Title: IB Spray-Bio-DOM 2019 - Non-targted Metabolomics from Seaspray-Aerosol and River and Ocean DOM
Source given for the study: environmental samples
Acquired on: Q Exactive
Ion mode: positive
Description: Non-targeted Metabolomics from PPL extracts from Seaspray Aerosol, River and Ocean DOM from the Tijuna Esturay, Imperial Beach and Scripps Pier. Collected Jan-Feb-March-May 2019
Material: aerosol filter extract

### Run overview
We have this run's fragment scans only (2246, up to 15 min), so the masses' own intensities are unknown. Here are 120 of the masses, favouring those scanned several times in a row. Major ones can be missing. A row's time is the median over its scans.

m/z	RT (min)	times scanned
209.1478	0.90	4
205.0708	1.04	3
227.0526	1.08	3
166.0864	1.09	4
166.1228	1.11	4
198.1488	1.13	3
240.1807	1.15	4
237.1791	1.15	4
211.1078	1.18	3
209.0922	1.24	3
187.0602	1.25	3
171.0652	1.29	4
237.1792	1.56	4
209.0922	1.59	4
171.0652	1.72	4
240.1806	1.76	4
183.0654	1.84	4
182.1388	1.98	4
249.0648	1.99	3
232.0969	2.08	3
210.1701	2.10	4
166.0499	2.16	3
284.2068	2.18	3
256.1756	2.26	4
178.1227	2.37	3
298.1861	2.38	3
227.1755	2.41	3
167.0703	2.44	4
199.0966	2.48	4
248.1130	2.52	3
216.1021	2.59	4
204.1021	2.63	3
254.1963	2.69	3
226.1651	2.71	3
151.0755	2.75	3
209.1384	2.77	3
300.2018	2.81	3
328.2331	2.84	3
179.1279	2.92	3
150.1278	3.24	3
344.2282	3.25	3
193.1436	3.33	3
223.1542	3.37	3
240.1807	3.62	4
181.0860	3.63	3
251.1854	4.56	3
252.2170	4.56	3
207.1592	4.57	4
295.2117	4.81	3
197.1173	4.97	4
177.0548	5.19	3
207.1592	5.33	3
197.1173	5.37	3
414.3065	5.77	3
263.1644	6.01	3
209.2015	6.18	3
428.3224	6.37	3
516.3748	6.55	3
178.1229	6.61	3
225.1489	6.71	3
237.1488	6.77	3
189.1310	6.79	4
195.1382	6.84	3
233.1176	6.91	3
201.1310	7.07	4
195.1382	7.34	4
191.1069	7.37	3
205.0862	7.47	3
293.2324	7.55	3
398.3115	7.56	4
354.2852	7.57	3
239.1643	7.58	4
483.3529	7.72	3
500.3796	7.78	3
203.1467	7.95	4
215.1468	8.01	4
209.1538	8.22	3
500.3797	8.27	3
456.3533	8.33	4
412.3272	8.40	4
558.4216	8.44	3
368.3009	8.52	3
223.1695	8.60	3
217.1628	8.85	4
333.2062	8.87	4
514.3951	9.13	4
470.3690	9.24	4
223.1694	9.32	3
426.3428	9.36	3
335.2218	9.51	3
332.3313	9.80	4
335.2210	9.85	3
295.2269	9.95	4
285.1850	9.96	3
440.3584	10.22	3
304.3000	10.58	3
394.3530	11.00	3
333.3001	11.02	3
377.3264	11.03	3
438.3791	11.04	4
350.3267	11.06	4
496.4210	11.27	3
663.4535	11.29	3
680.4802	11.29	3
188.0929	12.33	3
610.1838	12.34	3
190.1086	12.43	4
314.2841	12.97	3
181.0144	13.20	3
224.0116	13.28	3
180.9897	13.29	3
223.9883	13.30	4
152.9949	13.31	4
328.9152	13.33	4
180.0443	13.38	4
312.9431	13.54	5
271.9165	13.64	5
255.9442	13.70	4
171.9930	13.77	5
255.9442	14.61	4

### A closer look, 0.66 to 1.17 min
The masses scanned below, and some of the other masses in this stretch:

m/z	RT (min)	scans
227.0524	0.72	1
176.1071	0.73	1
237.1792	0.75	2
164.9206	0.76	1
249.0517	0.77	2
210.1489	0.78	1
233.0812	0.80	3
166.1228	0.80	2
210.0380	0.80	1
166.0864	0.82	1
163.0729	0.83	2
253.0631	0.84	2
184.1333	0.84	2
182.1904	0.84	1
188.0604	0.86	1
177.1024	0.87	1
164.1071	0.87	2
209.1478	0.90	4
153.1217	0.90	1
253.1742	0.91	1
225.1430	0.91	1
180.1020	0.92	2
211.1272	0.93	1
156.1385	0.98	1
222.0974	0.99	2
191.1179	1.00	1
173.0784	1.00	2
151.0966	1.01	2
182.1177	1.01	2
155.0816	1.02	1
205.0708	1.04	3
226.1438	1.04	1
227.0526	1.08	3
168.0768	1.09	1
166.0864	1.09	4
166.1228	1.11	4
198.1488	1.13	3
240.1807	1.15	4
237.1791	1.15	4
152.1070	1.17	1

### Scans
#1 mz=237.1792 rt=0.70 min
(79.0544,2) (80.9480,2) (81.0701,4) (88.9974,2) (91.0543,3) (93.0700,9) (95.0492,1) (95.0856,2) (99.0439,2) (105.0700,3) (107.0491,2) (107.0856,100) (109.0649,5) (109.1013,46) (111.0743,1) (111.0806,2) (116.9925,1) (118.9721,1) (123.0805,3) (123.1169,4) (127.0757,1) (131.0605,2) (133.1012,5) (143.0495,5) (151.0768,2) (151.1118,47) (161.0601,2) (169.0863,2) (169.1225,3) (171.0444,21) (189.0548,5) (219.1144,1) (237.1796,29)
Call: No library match. No formula scored well.

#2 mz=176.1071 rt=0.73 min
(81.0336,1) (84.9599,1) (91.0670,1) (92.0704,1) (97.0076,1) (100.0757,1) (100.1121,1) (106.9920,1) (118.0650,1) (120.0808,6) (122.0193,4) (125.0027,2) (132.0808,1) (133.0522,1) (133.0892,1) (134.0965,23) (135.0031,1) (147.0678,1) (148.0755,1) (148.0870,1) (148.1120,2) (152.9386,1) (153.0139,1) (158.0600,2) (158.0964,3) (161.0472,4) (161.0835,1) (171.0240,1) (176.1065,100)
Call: Composition C11H14NO+; not identified further.
Annotated peaks:
- 120.0808 = C8H10N+
- 132.0808 = C9H10N+
- 134.0965 = C9H12N+
- 148.1120 = C10H14N+
- 158.0964 = C11H12N+
- 176.1065 = precursor

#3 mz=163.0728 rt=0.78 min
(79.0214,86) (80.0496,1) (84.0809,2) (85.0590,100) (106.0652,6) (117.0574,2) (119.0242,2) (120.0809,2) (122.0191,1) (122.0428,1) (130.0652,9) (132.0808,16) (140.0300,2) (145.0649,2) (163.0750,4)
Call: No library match. No formula scored well. Low-mass fragments fit 106.0652 C7H8N+.

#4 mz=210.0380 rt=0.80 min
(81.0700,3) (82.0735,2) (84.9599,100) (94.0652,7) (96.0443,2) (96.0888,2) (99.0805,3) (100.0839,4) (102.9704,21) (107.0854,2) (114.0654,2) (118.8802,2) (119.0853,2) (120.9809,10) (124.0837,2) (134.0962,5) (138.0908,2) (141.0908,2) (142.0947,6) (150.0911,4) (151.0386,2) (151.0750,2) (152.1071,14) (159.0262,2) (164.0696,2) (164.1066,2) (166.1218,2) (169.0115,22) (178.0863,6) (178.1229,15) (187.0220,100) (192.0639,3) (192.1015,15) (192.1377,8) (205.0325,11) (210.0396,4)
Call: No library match. No formula scored well.

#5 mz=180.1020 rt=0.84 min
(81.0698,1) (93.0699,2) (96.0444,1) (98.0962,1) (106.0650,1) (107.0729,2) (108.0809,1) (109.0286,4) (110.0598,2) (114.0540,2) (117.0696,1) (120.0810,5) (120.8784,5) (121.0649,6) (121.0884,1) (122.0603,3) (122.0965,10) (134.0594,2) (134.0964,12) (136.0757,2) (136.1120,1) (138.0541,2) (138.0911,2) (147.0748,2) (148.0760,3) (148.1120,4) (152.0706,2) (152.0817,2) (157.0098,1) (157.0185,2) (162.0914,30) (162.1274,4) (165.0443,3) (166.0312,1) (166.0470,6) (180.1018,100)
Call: C10H14NO2+; most likely C10H13NO2 as [M+H]+. No structure assigned.
Annotated peaks:
- 81.0698 = C6H9+
- 93.0699 = C7H9+
- 96.0444 = C5H6NO+
- 98.0962 = C6H12N+
- 108.0809 = C7H10N+
- 109.0286 = C6H5O2+
- 110.0598 = C6H8NO+
- 117.0696 = C9H9+
- 120.0810 = C8H10N+
- 121.0649 = C8H9O+
- 122.0603 = C7H8NO+
- 122.0965 = C8H12N+
- 134.0594 = C8H8NO+
- 134.0964 = C9H12N+
- 136.0757 = C8H10NO+
- 136.1120 = C9H14N+
- 138.0541 = C7H8NO2+
- 138.0911 = C8H12NO+
- 148.0760 = C9H10NO+
- 152.0706 = C8H10NO2+
- 162.0914 = C10H12NO+
- 180.1018 = precursor

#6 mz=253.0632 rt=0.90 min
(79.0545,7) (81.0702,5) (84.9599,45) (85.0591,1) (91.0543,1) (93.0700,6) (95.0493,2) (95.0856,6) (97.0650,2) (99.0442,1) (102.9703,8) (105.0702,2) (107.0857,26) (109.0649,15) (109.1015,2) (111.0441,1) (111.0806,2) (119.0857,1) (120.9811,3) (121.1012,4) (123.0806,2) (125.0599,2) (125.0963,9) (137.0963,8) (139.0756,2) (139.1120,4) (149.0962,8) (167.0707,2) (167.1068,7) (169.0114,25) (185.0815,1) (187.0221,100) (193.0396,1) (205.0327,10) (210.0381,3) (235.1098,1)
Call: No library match. No formula scored well. Low-mass fragments fit 149.0962 C10H13O+, 137.0963 C9H13O+, 125.0963 C8H13O+, 109.0649 C7H9O+, 107.0857 C8H11+, 95.0856 C7H11+, 93.0700 C7H9+, 81.0702 C6H9+, 79.0545 C6H7+.

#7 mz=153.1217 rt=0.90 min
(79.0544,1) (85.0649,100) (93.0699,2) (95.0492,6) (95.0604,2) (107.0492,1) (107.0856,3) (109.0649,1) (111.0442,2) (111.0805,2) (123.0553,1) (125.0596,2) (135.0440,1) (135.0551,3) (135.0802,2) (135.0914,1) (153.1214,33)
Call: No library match. No formula scored well.

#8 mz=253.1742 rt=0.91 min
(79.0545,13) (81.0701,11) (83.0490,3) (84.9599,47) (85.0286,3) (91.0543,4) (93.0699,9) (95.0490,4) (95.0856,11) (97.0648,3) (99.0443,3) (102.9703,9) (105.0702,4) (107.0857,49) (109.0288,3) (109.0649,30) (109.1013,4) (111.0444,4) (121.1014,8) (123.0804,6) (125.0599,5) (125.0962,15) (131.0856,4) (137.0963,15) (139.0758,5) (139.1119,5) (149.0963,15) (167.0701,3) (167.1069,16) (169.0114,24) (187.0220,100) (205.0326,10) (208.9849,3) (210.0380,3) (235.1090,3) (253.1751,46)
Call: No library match. No formula scored well. Low-mass fragments fit 107.0857 C8H11+, 95.0856 C7H11+, 93.0699 C7H9+, 81.0701 C6H9+, 79.0545 C6H7+.

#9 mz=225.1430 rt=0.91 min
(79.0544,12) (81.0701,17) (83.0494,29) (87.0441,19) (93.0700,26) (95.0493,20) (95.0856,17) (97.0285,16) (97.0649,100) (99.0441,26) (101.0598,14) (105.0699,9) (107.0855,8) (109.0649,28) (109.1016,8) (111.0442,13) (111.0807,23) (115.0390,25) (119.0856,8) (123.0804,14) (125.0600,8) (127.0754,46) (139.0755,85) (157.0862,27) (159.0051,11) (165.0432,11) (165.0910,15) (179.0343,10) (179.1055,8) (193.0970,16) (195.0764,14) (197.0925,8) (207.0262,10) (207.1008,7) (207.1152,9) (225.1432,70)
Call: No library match. No formula scored well. Low-mass fragments fit 119.0856 C9H11+, 109.1016 C8H13+, 107.0855 C8H11+, 105.0699 C8H9+, 95.0856 C7H11+, 93.0700 C7H9+, 81.0701 C6H9+, 79.0544 C6H7+.

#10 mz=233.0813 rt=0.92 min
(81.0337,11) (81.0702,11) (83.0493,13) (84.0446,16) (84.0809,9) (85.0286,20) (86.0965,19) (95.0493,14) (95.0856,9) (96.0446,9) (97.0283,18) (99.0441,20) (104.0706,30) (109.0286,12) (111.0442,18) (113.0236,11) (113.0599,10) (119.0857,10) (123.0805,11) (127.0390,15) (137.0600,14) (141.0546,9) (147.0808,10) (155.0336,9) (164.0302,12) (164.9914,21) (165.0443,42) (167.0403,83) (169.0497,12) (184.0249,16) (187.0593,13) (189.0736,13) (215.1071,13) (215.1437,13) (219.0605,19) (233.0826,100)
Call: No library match. No formula scored well. Precursor loses C6H6 to 155.0336, C3H2O3 to 147.0808. Low-mass fragments fit 155.0336 C7H7O4+, 141.0546 C7H9O3+, 137.0600 C8H9O2+, 127.0390 C6H7O3+, 123.0805 C8H11O+, 119.0857 C9H11+, 113.0599 C6H9O2+, 113.0236 C5H5O3+, 111.0442 C6H7O2+, 109.0286 C6H5O2+, 104.0706 C4H10NO2+, 99.0441 C5H7O2+, 97.0283 C5H5O2+, 96.0446 C5H6NO+, 95.0856 C7H11+, 95.0493 C6H7O+, 86.0965 C5H12N+, 85.0286 C4H5O2+, 84.0809 C5H10N+, 84.0446 C4H6NO+, 83.0493 C5H7O+, 81.0702 C6H9+, 81.0337 C5H5O+. Commonly read as 86.0965 (leucine or isoleucine immonium), 84.0446 (glutamate or glutamine fragment), though other structures fit.

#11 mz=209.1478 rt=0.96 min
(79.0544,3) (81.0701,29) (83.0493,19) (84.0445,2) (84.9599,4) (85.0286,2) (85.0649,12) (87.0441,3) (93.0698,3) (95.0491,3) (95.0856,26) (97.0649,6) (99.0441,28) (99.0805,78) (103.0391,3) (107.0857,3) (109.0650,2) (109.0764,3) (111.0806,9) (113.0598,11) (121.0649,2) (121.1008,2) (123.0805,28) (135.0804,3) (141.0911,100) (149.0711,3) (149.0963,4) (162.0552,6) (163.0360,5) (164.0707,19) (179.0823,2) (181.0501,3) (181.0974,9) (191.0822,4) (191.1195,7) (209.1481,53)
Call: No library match. No formula scored well.

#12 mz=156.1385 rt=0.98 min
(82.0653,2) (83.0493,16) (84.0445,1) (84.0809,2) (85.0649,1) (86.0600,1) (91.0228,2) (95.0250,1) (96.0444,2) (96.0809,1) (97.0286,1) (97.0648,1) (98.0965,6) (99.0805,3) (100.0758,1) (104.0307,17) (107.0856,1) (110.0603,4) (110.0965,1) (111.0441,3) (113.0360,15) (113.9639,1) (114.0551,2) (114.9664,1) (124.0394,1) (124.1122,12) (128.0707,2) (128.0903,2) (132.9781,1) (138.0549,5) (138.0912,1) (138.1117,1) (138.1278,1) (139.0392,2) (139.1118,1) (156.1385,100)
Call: C9H18NO+; most likely C9H17NO as [M+H]+. No structure assigned.

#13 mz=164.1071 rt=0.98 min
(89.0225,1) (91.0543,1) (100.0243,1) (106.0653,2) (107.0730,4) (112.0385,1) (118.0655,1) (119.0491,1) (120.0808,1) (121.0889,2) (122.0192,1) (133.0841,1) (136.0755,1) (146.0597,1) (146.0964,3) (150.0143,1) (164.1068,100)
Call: Composition C10H14NO+; not identified further.
Annotated peaks:
- 91.0543 = C7H7+
- 106.0653 = C7H8N+
- 107.0730 = C7H9N+•
- 118.0655 = C8H8N+
- 119.0491 = C8H7O+
- 120.0808 = C8H10N+
- 136.0755 = C8H10NO+
- 146.0964 = C10H12N+
- 164.1068 = precursor

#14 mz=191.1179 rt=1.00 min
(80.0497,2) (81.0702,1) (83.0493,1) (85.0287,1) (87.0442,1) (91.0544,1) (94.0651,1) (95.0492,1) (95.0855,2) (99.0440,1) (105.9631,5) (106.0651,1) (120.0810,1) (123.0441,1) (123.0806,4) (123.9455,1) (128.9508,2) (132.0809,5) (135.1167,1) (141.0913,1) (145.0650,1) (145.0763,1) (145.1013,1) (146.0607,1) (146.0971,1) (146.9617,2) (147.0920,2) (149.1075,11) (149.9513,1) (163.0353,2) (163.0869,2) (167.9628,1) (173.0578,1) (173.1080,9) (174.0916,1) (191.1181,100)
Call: Likely N-Acetylnornicotine, CC(=O)N1CCCC1c1cccnc1 or a close isomer (C11H14N2O, [M+H]+).
Annotated peaks:
- 80.0497 = C5H6N+
- 81.0702 = C6H9+
- 83.0493 = C5H7O+
- 91.0544 = C7H7+
- 94.0651 = C6H8N+
- 95.0492 = C6H7O+
- 95.0855 = C7H11+
- 106.0651 = C7H8N+
- 120.0810 = C8H10N+
- 123.0806 = C8H11O+
- 132.0809 = C9H10N+
- 135.1167 = C10H15+
- 145.0650 = C10H9O+
- 145.0763 = C9H9N2+
- 146.0607 = C9H8NO+
- 146.0971 = C10H12N+
- 147.0920 = C9H11N2+
- 149.1075 = C9H13N2+
- 163.0869 = C9H11N2O+
- 173.1080 = C11H13N2+
- 174.0916 = C11H12NO+
- 191.1181 = precursor
Chance of each structure for C11H14N2O [M+H]+:
- N-Acetylnornicotine, CC(=O)N1CCCC1c1cccnc1: 36%
- other: 64%

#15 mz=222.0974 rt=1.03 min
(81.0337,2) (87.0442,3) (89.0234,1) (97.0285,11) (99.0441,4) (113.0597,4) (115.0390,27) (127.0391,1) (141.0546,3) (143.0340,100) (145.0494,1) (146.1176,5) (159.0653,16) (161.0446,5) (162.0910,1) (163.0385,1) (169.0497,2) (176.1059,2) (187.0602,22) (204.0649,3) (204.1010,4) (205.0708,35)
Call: C8H16NO6+; most likely C8H12O6 as [M+NH4]+. No structure assigned.
Annotated peaks:
- 97.0285 = C5H5O2+
- 115.0390 = C5H7O3+
- 143.0340 = C6H7O4+
- 159.0653 = C7H11O4+
- 161.0446 = C6H9O5+
- 187.0602 = C8H11O5+
- 205.0708 = C8H13O6+

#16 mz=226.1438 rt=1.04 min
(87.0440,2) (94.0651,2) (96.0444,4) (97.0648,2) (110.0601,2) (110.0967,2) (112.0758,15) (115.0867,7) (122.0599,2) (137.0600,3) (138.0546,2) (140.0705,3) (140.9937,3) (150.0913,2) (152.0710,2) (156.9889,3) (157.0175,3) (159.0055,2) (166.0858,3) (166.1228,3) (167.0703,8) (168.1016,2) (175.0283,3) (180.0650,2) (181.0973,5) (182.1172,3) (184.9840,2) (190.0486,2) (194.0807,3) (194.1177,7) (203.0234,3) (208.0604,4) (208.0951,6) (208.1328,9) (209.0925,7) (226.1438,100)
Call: Composition C12H20NO3+; not identified further.
Annotated peaks:
- 87.0440 = C4H7O2+
- 94.0651 = C6H8N+
- 96.0444 = C5H6NO+
- 97.0648 = C6H9O+
- 110.0601 = C6H8NO+
- 110.0967 = C7H12N+
- 112.0758 = C6H10NO+
- 122.0599 = C7H8NO+
- 137.0600 = C8H9O2+
- 138.0546 = C7H8NO2+
- 140.0705 = C7H10NO2+
- 150.0913 = C9H12NO+
- 152.0710 = C8H10NO2+
- 166.0858 = C9H12NO2+
- 166.1228 = C10H16NO+
- 167.0703 = C9H11O3+
- 168.1016 = C9H14NO2+
- 182.1172 = C10H16NO2+
- 194.1177 = C11H16NO2+
- 208.1328 = C12H18NO2+
- 226.1438 = precursor

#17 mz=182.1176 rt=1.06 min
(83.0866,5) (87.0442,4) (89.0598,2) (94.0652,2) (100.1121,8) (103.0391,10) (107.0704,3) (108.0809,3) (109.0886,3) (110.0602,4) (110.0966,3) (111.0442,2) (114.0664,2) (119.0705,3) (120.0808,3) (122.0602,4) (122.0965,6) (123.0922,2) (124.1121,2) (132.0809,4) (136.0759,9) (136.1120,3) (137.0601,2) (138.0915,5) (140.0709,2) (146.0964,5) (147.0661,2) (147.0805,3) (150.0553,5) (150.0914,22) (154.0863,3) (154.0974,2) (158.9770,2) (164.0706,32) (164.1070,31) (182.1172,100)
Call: Composition C10H16NO2+; not identified further.
Annotated peaks:
- 87.0442 = C4H7O2+
- 94.0652 = C6H8N+
- 100.1121 = C6H14N+
- 108.0809 = C7H10N+
- 110.0602 = C6H8NO+
- 110.0966 = C7H12N+
- 111.0442 = C6H7O2+
- 120.0808 = C8H10N+
- 122.0602 = C7H8NO+
- 122.0965 = C8H12N+
- 124.1121 = C8H14N+
- 132.0809 = C9H10N+
- 136.0759 = C8H10NO+
- 136.1120 = C9H14N+
- 137.0601 = C8H9O2+
- 138.0915 = C8H12NO+
- 140.0709 = C7H10NO2+
- 146.0964 = C10H12N+
- 147.0805 = C10H11O+
- 150.0914 = C9H12NO+
- 154.0863 = C8H12NO2+
- 164.1070 = C10H14NO+
- 182.1172 = precursor

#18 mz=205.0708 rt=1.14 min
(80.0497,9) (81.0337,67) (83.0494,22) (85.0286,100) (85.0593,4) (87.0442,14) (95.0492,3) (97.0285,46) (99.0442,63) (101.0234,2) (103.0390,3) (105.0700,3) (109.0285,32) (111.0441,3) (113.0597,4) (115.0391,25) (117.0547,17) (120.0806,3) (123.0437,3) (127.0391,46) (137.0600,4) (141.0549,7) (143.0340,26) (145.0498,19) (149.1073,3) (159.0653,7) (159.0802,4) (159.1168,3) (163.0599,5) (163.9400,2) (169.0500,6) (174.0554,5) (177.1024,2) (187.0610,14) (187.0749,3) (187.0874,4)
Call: Comes out with scan 15, and the two masses fit one molecule, C8H12O6, as [M+NH4]+ there and [M+H]+ here. The ion is then C8H13O6+.
Annotated peaks:
- 81.0337 = C5H5O+
- 83.0494 = C5H7O+
- 85.0286 = C4H5O2+
- 87.0442 = C4H7O2+
- 97.0285 = C5H5O2+
- 99.0442 = C5H7O2+
- 109.0285 = C6H5O2+
- 115.0391 = C5H7O3+
- 117.0547 = C5H9O3+
- 127.0391 = C6H7O3+
- 141.0549 = C7H9O3+
- 143.0340 = C6H7O4+
- 145.0498 = C6H9O4+
- 159.0653 = C7H11O4+
- 163.0599 = C6H11O5+
- 169.0500 = C8H9O4+
- 187.0610 = C8H11O5+

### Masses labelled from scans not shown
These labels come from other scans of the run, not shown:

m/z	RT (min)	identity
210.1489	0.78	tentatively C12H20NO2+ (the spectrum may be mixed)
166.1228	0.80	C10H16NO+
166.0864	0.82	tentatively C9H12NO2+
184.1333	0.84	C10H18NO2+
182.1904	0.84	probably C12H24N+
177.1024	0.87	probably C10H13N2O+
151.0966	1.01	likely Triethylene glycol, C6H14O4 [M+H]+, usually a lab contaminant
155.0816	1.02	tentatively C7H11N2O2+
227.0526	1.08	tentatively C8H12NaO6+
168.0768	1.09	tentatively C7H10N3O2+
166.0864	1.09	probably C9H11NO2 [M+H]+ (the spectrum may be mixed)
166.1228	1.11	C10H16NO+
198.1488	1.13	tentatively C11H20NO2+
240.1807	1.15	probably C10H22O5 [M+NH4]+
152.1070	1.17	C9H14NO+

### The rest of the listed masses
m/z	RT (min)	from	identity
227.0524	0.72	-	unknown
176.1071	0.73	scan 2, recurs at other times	C11H14NO+ (perhaps background, or a peak's tail)
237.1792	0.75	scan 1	unknown
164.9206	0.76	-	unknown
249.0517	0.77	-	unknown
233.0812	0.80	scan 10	unknown
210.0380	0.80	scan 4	unknown
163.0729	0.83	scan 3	unknown
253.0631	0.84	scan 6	unknown
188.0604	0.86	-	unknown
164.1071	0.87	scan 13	C10H14NO+
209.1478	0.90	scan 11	unknown
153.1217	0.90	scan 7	unknown
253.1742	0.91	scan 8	unknown
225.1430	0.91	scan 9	unknown
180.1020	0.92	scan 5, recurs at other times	probably C10H13NO2 [M+H]+ (perhaps background, or a peak's tail)
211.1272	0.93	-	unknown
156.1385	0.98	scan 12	probably C9H17NO [M+H]+
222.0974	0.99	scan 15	probably C8H12O6 [M+NH4]+
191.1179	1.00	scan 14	likely N-Acetylnornicotine or an isomer, C11H14N2O [M+H]+
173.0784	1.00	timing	probably [M+Na]+ of the molecule that gives 151.0966 (likely Triethylene glycol), usually a lab contaminant
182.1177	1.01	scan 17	C10H16NO2+
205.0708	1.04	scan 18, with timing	probably [M+H]+ of the molecule that gives 222.0974 (C8H12O6)
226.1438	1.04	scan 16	C12H20NO3+
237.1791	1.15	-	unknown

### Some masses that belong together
- At 0.99 min, 2 masses probably come from one molecule, C8H12O6: 222.0974 [M+NH4]+ and 205.0708 [M+H]+.
- At 1.01 min, 2 masses probably come from one molecule, likely Triethylene glycol (C6H14O4), usually a lab contaminant: 151.0966 [M+H]+ and 173.0784 [M+Na]+.